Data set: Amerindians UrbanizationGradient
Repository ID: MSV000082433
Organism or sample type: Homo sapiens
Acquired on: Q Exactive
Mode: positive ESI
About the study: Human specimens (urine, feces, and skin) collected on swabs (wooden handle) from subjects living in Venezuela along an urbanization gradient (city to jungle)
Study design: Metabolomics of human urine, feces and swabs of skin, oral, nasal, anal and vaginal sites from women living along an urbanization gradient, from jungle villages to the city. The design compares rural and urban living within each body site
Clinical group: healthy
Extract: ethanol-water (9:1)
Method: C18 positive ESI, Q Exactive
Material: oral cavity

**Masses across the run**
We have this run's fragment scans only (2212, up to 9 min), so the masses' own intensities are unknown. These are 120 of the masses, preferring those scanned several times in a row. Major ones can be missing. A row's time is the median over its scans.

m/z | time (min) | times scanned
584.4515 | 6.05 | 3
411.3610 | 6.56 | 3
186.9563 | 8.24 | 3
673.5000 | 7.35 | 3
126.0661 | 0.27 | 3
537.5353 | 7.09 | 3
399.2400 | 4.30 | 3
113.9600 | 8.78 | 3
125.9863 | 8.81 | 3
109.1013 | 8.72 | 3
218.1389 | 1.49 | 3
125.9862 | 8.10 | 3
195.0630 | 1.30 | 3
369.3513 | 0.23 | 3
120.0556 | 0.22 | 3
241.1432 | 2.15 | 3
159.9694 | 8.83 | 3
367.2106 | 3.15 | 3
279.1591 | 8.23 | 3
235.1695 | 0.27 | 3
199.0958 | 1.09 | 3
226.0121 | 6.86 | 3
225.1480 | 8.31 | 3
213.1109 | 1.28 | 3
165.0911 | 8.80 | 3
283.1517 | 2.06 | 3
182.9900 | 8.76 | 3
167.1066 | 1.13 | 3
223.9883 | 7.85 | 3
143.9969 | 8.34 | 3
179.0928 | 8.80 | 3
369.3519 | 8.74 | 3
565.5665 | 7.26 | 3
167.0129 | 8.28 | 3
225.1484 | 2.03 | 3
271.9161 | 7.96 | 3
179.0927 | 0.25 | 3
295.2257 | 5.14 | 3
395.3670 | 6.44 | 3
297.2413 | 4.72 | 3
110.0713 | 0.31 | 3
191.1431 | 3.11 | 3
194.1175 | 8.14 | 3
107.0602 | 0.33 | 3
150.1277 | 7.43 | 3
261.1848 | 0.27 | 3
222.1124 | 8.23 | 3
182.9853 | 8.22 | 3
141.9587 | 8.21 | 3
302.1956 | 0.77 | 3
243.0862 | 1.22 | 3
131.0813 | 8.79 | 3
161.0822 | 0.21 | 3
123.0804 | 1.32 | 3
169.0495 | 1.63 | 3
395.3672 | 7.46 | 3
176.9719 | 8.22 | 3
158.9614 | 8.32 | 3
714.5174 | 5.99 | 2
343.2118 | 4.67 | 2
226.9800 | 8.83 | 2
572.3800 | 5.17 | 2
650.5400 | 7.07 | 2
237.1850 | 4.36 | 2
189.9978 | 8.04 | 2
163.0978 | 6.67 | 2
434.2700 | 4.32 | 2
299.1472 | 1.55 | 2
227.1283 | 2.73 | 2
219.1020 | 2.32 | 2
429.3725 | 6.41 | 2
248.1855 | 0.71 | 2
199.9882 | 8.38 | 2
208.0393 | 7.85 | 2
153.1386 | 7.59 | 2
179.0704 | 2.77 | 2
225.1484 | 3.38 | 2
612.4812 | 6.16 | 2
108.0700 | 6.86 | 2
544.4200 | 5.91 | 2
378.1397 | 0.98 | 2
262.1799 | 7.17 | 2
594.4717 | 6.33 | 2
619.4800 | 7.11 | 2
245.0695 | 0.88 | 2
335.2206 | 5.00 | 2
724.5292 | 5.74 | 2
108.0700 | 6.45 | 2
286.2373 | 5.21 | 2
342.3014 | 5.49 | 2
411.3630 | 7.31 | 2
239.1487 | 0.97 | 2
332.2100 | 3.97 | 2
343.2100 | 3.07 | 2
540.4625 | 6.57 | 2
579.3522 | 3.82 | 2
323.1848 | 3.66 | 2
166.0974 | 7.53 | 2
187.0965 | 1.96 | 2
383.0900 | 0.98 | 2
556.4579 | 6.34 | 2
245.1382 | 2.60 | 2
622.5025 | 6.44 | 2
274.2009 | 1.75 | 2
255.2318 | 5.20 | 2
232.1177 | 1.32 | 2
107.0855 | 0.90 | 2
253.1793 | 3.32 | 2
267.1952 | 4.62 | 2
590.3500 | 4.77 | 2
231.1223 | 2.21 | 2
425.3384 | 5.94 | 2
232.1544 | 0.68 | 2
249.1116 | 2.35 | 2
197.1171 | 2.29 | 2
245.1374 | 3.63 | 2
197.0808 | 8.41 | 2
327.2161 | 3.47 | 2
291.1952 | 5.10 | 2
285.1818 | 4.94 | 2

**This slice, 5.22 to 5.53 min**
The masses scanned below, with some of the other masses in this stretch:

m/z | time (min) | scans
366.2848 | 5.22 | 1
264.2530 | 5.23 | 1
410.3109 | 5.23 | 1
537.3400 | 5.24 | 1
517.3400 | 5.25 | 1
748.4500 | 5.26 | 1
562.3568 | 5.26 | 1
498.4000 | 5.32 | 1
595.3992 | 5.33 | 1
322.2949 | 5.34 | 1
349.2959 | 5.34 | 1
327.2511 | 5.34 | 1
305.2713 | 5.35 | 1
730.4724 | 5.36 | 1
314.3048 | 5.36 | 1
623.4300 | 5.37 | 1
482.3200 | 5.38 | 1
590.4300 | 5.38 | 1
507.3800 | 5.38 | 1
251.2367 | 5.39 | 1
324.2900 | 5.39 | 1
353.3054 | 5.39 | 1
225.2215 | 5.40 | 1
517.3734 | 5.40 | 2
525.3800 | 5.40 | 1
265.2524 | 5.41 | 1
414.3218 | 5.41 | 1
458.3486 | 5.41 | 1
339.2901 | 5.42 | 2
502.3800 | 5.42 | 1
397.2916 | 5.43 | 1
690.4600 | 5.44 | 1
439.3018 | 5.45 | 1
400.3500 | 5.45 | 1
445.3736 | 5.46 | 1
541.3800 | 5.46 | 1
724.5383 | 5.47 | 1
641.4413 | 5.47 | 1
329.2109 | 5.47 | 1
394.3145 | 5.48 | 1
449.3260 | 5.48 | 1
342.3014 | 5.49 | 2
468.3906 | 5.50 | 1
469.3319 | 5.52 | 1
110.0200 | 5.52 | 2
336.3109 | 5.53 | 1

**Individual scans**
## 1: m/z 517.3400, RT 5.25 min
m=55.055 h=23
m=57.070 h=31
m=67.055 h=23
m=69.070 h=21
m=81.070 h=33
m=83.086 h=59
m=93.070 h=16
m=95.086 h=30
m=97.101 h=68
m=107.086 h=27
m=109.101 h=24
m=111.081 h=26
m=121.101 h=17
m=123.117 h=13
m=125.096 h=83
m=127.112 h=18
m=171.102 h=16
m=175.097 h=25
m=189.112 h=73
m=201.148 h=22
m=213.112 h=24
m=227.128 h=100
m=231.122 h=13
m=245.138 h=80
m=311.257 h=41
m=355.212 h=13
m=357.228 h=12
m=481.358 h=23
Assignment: Ion formula probably C27H49O9+.
Annotated peaks: 357.228 C19H33O6+; 355.212 C19H31O6+; 311.257 C19H35O3+; 245.138 C12H21O5+; 231.122 C11H19O5+; 227.128 C12H19O4+; 213.112 C11H17O4+; 201.148 C11H21O3+; 189.112 C9H17O4+; 175.097 C8H15O4+; 171.102 C9H15O3+; 127.112 C8H15O+; 123.117 C9H15+; 111.081 C7H11O+; 109.101 C8H13+; 107.086 C8H11+; 97.101 C7H13+; 95.086 C7H11+; 93.070 C7H9+; 83.086 C6H11+; 81.070 C6H9+; 69.070 C5H9+; 67.055 C5H7+; 57.070 C4H9+; 55.055 C4H7+

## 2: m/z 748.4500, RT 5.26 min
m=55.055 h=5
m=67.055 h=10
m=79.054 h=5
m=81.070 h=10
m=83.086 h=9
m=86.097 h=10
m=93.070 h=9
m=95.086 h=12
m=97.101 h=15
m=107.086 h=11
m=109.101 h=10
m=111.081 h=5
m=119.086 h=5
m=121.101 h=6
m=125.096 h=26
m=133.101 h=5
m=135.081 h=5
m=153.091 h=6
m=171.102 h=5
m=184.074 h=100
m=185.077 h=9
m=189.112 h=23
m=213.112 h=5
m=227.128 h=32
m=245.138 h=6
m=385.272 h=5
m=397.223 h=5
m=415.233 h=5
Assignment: Small ions: 171.102 C9H15O3+, 119.086 C9H11+, 109.101 C8H13+, 107.086 C8H11+, 97.101 C7H13+, 95.086 C7H11+, 93.070 C7H9+, 86.097 C5H12N+, 83.086 C6H11+, 81.070 C6H9+, 79.054 C6H7+, 67.055 C5H7+. No confident formula. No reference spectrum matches.

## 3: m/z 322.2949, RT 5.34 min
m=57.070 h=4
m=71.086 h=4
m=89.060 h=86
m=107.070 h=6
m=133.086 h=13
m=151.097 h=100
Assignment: Likely 2-[2-(2-undecoxyethoxy)ethoxy]ethanol, CCCCCCCCCCCOCCOCCOCCO or a close isomer (C17H36O4, [M+NH4]+). Estimated probability 0.71. Likely class: Organooxygen compounds.
Annotated peaks: 151.097 C6H15O4+; 107.070 C4H11O3+

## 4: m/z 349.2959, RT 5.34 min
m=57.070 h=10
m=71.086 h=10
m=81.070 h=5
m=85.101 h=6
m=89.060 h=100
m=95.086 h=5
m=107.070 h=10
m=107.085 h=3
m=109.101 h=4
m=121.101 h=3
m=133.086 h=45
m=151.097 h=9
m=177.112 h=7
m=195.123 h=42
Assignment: Tentatively 2-[2-[2-(2-undecoxyethoxy)ethoxy]ethoxy]ethanol, CCCCCCCCCCCOCCOCCOCCOCCO or a related isomer (C19H40O5, [M+H]+). Estimated probability 0.54. Likely class: Organooxygen compounds.
Annotated peaks: 195.123 C8H19O5+; 151.097 C6H15O4+; 107.070 C4H11O3+; 95.086 C7H11+; 85.101 C6H13+; 81.070 C6H9+; 71.086 C5H11+; 57.070 C4H9+

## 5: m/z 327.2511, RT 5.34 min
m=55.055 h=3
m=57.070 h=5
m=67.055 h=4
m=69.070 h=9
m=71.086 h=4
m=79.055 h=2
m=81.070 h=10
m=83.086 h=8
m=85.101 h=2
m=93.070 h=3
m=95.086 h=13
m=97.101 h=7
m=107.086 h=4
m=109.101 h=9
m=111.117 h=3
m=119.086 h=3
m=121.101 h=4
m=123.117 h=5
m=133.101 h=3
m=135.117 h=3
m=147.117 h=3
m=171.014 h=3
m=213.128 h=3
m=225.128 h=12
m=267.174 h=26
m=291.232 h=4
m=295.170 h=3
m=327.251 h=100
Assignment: Comes out with scan 3, and together they fit one molecule, C17H36O4, as [M+NH4]+ there and [M+Na]+ here. That would make the ion C17H36NaO4+.
Annotated peaks: 327.251 C17H36NaO4+ precursor; 147.117 C11H15+; 135.117 C10H15+; 123.117 C9H15+; 119.086 C9H11+; 111.117 C8H15+; 109.101 C8H13+; 107.086 C8H11+; 97.101 C7H13+; 95.086 C7H11+; 93.070 C7H9+; 85.101 C6H13+; 83.086 C6H11+; 81.070 C6H9+; 79.055 C6H7+; 71.086 C5H11+; 69.070 C5H9+; 67.055 C5H7+; 57.070 C4H9+; 55.055 C4H7+

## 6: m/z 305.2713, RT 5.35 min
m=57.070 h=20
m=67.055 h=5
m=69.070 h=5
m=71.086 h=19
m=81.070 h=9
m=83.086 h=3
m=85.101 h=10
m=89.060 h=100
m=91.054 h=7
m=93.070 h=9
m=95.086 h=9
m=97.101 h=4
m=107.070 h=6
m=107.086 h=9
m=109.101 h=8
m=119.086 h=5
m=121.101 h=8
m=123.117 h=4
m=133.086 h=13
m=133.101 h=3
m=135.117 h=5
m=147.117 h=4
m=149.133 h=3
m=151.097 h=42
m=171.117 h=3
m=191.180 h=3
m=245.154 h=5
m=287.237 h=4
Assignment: Small ions: 95.086 C7H11+, 93.070 C7H9+, 91.054 C7H7+, 89.060 C4H9O2+, 85.101 C6H13+, 81.070 C6H9+, 71.086 C5H11+, 69.070 C5H9+, 57.070 C4H9+. No confident formula. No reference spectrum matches.

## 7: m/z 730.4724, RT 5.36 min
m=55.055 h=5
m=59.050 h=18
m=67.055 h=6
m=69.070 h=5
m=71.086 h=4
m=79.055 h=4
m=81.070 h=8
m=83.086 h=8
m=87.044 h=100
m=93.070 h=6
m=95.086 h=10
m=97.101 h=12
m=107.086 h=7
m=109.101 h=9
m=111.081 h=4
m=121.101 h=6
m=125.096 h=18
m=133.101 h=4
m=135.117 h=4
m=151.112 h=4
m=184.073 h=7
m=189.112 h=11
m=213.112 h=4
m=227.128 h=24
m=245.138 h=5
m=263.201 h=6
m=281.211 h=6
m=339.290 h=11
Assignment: Ranked ion formulas (unconfirmed): C38H68NO12+, score 0.52. Under C38H68NO12+: assigned product ions: 339.290 C21H39O3+, 281.211 C17H29O3+, 263.201 C17H27O2+, 245.138 C12H21O5+, 227.128 C12H19O4+, 213.112 C11H17O4+, 189.112 C9H17O4+, 151.112 C10H15O+, 109.101 C8H13+, 107.086 C8H11+, 97.101 C7H13+, 95.086 C7H11+, 93.070 C7H9+, 87.044 C4H7O2+, 83.086 C6H11+, 81.070 C6H9+, 71.086 C5H11+, 69.070 C5H9+, 67.055 C5H7+, 59.050 C3H7O+, 55.055 C4H7+. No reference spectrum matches.

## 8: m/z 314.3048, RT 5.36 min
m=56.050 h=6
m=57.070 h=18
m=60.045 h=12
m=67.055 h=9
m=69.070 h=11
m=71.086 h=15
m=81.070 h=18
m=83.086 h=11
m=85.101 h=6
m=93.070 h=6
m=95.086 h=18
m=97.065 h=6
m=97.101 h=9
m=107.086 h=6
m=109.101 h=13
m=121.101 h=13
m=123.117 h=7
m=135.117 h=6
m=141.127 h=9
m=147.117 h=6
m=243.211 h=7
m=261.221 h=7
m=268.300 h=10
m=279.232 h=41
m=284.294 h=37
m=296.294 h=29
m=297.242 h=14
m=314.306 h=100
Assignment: Ion formula probably C19H40NO2+. A better scan would help confirm this. Estimated probability 0.80.
Annotated peaks: 314.306 C19H40NO2+ precursor; 296.294 C19H38NO+ loss of H2O; 284.294 C18H38NO+ loss of CH2O; 268.300 C18H38N+ loss of CH2O2; 147.117 C11H15+; 141.127 C9H17O+; 135.117 C10H15+; 123.117 C9H15+; 109.101 C8H13+; 107.086 C8H11+; 97.101 C7H13+; 97.065 C6H9O+; 95.086 C7H11+; 93.070 C7H9+; 85.101 C6H13+; 83.086 C6H11+; 81.070 C6H9+; 71.086 C5H11+; 69.070 C5H9+; 67.055 C5H7+; 60.045 C2H6NO+; 57.070 C4H9+; 56.050 C3H6N+

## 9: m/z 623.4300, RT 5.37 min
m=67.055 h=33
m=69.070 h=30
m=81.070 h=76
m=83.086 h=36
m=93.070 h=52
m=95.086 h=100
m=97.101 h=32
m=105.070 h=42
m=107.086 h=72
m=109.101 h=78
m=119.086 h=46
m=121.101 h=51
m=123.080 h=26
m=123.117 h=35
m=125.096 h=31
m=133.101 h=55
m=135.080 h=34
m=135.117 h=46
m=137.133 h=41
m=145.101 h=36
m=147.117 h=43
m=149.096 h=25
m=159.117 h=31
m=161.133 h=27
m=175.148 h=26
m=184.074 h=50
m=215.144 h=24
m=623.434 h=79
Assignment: Ranked ion formulas (unconfirmed): C39H59O6+, score 0.66. Under C39H59O6+: fragment formulas: 215.144 C15H19O+, 175.148 C13H19+, 161.133 C12H17+, 159.117 C12H15+, 149.096 C10H13O+, 147.117 C11H15+, 145.101 C11H13+, 137.133 C10H17+, 135.117 C10H15+, 123.117 C9H15+, 119.086 C9H11+, 109.101 C8H13+, 107.086 C8H11+, 105.070 C8H9+, 97.101 C7H13+, 95.086 C7H11+, 93.070 C7H9+, 83.086 C6H11+, 81.070 C6H9+, 69.070 C5H9+, 67.055 C5H7+. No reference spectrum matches.

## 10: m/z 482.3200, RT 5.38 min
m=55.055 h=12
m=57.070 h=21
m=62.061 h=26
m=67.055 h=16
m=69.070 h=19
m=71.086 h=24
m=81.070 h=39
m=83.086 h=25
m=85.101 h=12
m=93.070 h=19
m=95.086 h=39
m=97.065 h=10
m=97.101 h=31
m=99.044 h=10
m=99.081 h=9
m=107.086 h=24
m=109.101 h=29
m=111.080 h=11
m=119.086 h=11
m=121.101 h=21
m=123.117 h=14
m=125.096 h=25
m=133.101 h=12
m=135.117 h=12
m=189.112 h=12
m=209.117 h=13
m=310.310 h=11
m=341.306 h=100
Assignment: Small ions: 135.117 C10H15+, 123.117 C9H15+, 119.086 C9H11+, 111.080 C7H11O+, 109.101 C8H13+, 107.086 C8H11+, 99.081 C6H11O+, 99.044 C5H7O2+, 97.101 C7H13+, 97.065 C6H9O+, 95.086 C7H11+, 93.070 C7H9+, 85.101 C6H13+, 83.086 C6H11+, 81.070 C6H9+, 71.086 C5H11+, 69.070 C5H9+, 67.055 C5H7+, 62.061 C2H8NO+, 57.070 C4H9+, 55.055 C4H7+. No confident formula. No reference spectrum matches.

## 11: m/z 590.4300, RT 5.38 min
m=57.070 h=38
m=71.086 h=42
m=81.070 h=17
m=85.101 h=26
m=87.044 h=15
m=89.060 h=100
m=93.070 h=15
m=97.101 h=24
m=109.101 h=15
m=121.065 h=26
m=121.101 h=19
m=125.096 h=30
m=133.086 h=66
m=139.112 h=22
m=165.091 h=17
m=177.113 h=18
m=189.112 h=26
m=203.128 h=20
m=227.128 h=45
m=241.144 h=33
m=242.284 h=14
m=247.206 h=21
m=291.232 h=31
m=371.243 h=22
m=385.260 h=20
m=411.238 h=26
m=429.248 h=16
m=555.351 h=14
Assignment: Likely formula C31H56O9 ([M+NH4]+, ion C31H60NO9+). Estimated probability 0.71.
Annotated peaks: 385.260 C21H37O6+; 371.243 C20H35O6+; 291.232 C19H31O2+; 247.206 C17H27O+; 242.284 C16H36N+; 241.144 C13H21O4+; 227.128 C12H19O4+; 203.128 C10H19O4+; 189.112 C9H17O4+; 165.091 C10H13O2+; 139.112 C9H15O+; 121.065 C8H9O+; 109.101 C8H13+; 97.101 C7H13+; 93.070 C7H9+; 87.044 C4H7O2+; 85.101 C6H13+; 81.070 C6H9+; 71.086 C5H11+; 57.070 C4H9+
Candidates for C31H56O9 [M+NH4]+, with the chance of each: CCCCCCCCCc1ccc(OCCOCCOCCOCCOCCOCCOCCOCCO)cc1: 0.22; CCCCCCC(C)(C)c1ccc(OCCOCCOCCOCCOCCOCCOCCOCCO)cc1: 0.05; other: 0.73

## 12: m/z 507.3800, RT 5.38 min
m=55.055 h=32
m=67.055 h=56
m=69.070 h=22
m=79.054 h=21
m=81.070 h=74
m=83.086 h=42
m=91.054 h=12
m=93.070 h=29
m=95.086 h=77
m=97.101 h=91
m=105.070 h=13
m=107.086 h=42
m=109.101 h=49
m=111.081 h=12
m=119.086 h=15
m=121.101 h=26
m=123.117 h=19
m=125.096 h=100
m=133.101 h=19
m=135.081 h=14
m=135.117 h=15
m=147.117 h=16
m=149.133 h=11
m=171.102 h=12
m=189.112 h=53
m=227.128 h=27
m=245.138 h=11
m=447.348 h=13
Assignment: Small ions: 171.102 C9H15O3+, 149.133 C11H17+, 147.117 C11H15+, 135.117 C10H15+, 123.117 C9H15+, 119.086 C9H11+, 111.081 C7H11O+, 109.101 C8H13+, 107.086 C8H11+, 105.070 C8H9+, 97.101 C7H13+, 95.086 C7H11+, 93.070 C7H9+, 91.054 C7H7+, 83.086 C6H11+, 81.070 C6H9+, 79.054 C6H7+, 69.070 C5H9+, 67.055 C5H7+, 55.055 C4H7+. No confident formula. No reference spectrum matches. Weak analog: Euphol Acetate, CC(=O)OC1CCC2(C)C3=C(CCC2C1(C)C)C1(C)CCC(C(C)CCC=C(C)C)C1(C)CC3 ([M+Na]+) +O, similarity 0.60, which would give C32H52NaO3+.

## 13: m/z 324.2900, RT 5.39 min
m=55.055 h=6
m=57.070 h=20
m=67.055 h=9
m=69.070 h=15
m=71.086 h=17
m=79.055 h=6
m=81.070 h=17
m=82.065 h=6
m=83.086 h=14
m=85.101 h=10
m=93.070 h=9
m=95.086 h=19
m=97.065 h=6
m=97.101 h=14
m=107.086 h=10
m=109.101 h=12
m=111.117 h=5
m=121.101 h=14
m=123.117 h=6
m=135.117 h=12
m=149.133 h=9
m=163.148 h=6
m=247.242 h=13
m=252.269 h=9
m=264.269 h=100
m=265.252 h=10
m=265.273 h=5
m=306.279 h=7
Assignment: Composition C20H38NO2+; not identified further. Estimated probability 1.00. Likely class: Sphingolipids.
Annotated peaks: 306.279 C20H36NO+ loss of H2O; 265.252 C18H33O+ loss of C2H5NO; 264.269 C18H34N+ loss of C2H4O2; 252.269 C17H34N+ loss of C3H4O2; 247.242 C18H31+ loss of C2H7NO2; 163.148 C12H19+; 149.133 C11H17+; 135.117 C10H15+; 123.117 C9H15+; 111.117 C8H15+; 109.101 C8H13+; 107.086 C8H11+; 97.101 C7H13+; 97.065 C6H9O+; 95.086 C7H11+; 93.070 C7H9+; 85.101 C6H13+; 83.086 C6H11+; 82.065 C5H8N+; 81.070 C6H9+; 79.055 C6H7+; 71.086 C5H11+; 69.070 C5H9+; 67.055 C5H7+; 57.070 C4H9+; 55.055 C4H7+

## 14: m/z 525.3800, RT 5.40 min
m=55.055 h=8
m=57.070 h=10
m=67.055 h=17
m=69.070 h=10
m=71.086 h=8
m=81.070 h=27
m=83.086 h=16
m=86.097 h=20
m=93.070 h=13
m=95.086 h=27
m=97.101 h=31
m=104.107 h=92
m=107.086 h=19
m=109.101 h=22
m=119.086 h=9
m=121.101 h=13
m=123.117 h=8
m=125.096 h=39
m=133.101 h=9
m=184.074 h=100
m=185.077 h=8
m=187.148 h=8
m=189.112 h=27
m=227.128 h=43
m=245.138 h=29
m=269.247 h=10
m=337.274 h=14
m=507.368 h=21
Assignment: Precursor loses H2O to 507.368. Small ions: 123.117 C9H15+, 119.086 C9H11+, 109.101 C8H13+, 107.086 C8H11+, 104.107 C5H14NO+, 97.101 C7H13+, 95.086 C7H11+, 93.070 C7H9+, 86.097 C5H12N+, 83.086 C6H11+, 81.070 C6H9+, 71.086 C5H11+, 69.070 C5H9+, 67.055 C5H7+, 57.070 C4H9+, 55.055 C4H7+. No confident formula. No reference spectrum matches.

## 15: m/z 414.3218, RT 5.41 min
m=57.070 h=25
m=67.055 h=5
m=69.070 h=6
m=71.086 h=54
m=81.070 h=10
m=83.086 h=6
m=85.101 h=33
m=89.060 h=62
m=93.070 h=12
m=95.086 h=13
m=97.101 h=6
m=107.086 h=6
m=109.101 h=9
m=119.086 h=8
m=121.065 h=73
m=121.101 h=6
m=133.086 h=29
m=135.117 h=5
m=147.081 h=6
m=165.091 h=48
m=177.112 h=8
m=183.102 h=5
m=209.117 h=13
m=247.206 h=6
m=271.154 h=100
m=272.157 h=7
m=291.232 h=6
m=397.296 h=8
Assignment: Tentatively nonoxynol 4, CCCCCCCCCc1ccc(OCCOCCOCCOCCO)cc1 or a related isomer (C23H40O5, [M+NH4]+). Estimated probability 0.51.
Annotated peaks: 397.296 C23H41O5+ loss of NH3; 271.154 C14H23O5+; 209.117 C12H17O3+; 183.102 C10H15O3+; 165.091 C10H13O2+; 147.081 C10H11O+; 135.117 C10H15+; 121.065 C8H9O+; 119.086 C9H11+; 109.101 C8H13+; 107.086 C8H11+; 97.101 C7H13+; 95.086 C7H11+; 93.070 C7H9+; 85.101 C6H13+; 83.086 C6H11+; 81.070 C6H9+; 71.086 C5H11+; 69.070 C5H9+; 67.055 C5H7+; 57.070 C4H9+

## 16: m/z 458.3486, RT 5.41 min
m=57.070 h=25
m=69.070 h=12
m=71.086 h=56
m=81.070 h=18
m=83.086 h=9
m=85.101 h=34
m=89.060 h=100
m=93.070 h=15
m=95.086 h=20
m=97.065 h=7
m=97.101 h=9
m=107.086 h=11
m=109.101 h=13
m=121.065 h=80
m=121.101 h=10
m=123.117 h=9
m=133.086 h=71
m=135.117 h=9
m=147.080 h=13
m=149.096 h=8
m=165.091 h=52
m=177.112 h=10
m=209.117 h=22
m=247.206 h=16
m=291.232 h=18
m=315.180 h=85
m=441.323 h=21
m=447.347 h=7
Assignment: Likely formula C25H44O6 ([M+NH4]+, ion C25H48NO6+). Estimated probability 0.95. Likely class: Benzene and substituted derivatives.
Annotated peaks: 441.323 C25H45O6+ loss of NH3; 315.180 C16H27O6+; 247.206 C17H27O+; 209.117 C12H17O3+; 165.091 C10H13O2+; 149.096 C10H13O+; 147.080 C10H11O+; 135.117 C10H15+; 123.117 C9H15+; 121.065 C8H9O+; 109.101 C8H13+; 107.086 C8H11+; 97.101 C7H13+; 97.065 C6H9O+; 95.086 C7H11+; 93.070 C7H9+; 85.101 C6H13+; 83.086 C6H11+; 81.070 C6H9+; 71.086 C5H11+; 69.070 C5H9+; 57.070 C4H9+
Candidates for C25H44O6 [M+NH4]+, with the chance of each: CCCCCCC(C)(C)c1ccc(OCCOCCOCCOCCOCCO)cc1: 0.28; CCCCCCCCCc1ccc(OCCOCCOCCOCCOCCO)cc1: 0.14; other: 0.58

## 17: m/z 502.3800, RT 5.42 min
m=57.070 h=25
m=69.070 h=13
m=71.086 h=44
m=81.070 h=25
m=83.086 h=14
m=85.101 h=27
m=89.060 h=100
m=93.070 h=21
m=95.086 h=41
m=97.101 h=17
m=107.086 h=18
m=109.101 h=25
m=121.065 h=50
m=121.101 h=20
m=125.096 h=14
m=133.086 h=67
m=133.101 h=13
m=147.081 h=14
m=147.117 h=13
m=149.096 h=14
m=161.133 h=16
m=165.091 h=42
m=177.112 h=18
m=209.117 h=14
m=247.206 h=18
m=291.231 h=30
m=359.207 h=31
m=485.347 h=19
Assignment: Small ions: 161.133 C12H17+, 149.096 C10H13O+, 147.117 C11H15+, 121.065 C8H9O+, 109.101 C8H13+, 107.086 C8H11+, 97.101 C7H13+, 95.086 C7H11+, 93.070 C7H9+, 89.060 C4H9O2+, 85.101 C6H13+, 83.086 C6H11+, 81.070 C6H9+, 71.086 C5H11+, 69.070 C5H9+, 57.070 C4H9+. No confident formula. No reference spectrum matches.

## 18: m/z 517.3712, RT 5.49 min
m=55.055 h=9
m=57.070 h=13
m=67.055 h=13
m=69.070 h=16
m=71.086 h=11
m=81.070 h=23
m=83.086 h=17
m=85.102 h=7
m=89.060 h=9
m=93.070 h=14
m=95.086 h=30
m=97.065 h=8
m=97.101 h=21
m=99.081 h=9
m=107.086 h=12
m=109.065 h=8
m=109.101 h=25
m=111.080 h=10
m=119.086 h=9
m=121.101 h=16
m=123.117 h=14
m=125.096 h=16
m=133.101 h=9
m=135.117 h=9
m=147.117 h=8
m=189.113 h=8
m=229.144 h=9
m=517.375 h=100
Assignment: Ion formula probably C28H53O8+. A better scan would help confirm this. Estimated probability 0.70.
Annotated peaks: 517.375 C28H53O8+ precursor; 229.144 C12H21O4+; 189.113 C9H17O4+; 147.117 C11H15+; 135.117 C10H15+; 123.117 C9H15+; 119.086 C9H11+; 111.080 C7H11O+; 109.101 C8H13+; 109.065 C7H9O+; 107.086 C8H11+; 99.081 C6H11O+; 97.101 C7H13+; 97.065 C6H9O+; 95.086 C7H11+; 93.070 C7H9+; 85.102 C6H13+; 83.086 C6H11+; 81.070 C6H9+; 71.086 C5H11+; 69.070 C5H9+; 67.055 C5H7+; 57.070 C4H9+; 55.055 C4H7+

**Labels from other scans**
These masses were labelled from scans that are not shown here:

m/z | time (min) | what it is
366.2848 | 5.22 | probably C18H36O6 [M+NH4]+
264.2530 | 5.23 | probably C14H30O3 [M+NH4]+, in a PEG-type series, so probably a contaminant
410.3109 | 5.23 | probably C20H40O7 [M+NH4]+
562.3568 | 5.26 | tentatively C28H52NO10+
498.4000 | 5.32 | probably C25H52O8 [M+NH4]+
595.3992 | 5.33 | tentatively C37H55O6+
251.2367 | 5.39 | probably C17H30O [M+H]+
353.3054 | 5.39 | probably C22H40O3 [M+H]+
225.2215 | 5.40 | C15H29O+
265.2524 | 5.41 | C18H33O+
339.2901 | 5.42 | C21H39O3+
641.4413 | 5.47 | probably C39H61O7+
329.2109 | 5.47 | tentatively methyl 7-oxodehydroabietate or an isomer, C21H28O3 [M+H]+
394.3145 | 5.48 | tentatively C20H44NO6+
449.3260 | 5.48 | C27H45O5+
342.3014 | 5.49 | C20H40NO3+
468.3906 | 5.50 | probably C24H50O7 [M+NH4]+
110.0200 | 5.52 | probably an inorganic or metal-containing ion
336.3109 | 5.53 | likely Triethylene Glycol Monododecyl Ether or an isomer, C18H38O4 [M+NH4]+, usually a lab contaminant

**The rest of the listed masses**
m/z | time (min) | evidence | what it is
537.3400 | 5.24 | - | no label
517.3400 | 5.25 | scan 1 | tentatively C27H49O9+
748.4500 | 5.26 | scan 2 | no label
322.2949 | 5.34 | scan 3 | likely 2-[2-(2-undecoxyethoxy)ethoxy]ethanol or an isomer, C17H36O4 [M+NH4]+, usually a lab contaminant
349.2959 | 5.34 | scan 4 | tentatively 2-[2-[2-(2-undecoxyethoxy)ethoxy]ethoxy]ethanol or an isomer, C19H40O5 [M+H]+, usually a lab contaminant
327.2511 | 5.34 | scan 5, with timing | probably [M+Na]+ of the molecule that gives 322.2949 (likely 2-[2-(2-undecoxyethoxy)ethoxy]ethanol or an isomer), usually a lab contaminant
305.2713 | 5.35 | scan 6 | no label
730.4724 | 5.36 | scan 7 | no label
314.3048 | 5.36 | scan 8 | tentatively C19H40NO2+
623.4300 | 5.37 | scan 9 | no label
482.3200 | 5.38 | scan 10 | no label
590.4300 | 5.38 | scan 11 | probably C31H56O9 [M+NH4]+
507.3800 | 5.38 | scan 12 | no label
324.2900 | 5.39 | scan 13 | C20H38NO2+
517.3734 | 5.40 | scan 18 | tentatively C28H53O8+
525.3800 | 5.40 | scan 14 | no label
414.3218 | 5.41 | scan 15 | tentatively nonoxynol 4 or an isomer, C23H40O5 [M+NH4]+, usually a lab contaminant
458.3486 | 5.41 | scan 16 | probably C25H44O6 [M+NH4]+
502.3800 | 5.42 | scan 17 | no label
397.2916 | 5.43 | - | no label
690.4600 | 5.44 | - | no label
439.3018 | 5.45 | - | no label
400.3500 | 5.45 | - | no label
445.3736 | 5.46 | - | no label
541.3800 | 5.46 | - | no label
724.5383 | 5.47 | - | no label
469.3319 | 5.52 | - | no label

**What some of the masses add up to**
- At 5.34 min, 2 masses probably come from one molecule, likely 2-[2-(2-undecoxyethoxy)ethoxy]ethanol or an isomer (C17H36O4), usually a lab contaminant: 322.2949 [M+NH4]+ and 327.2511 [M+Na]+.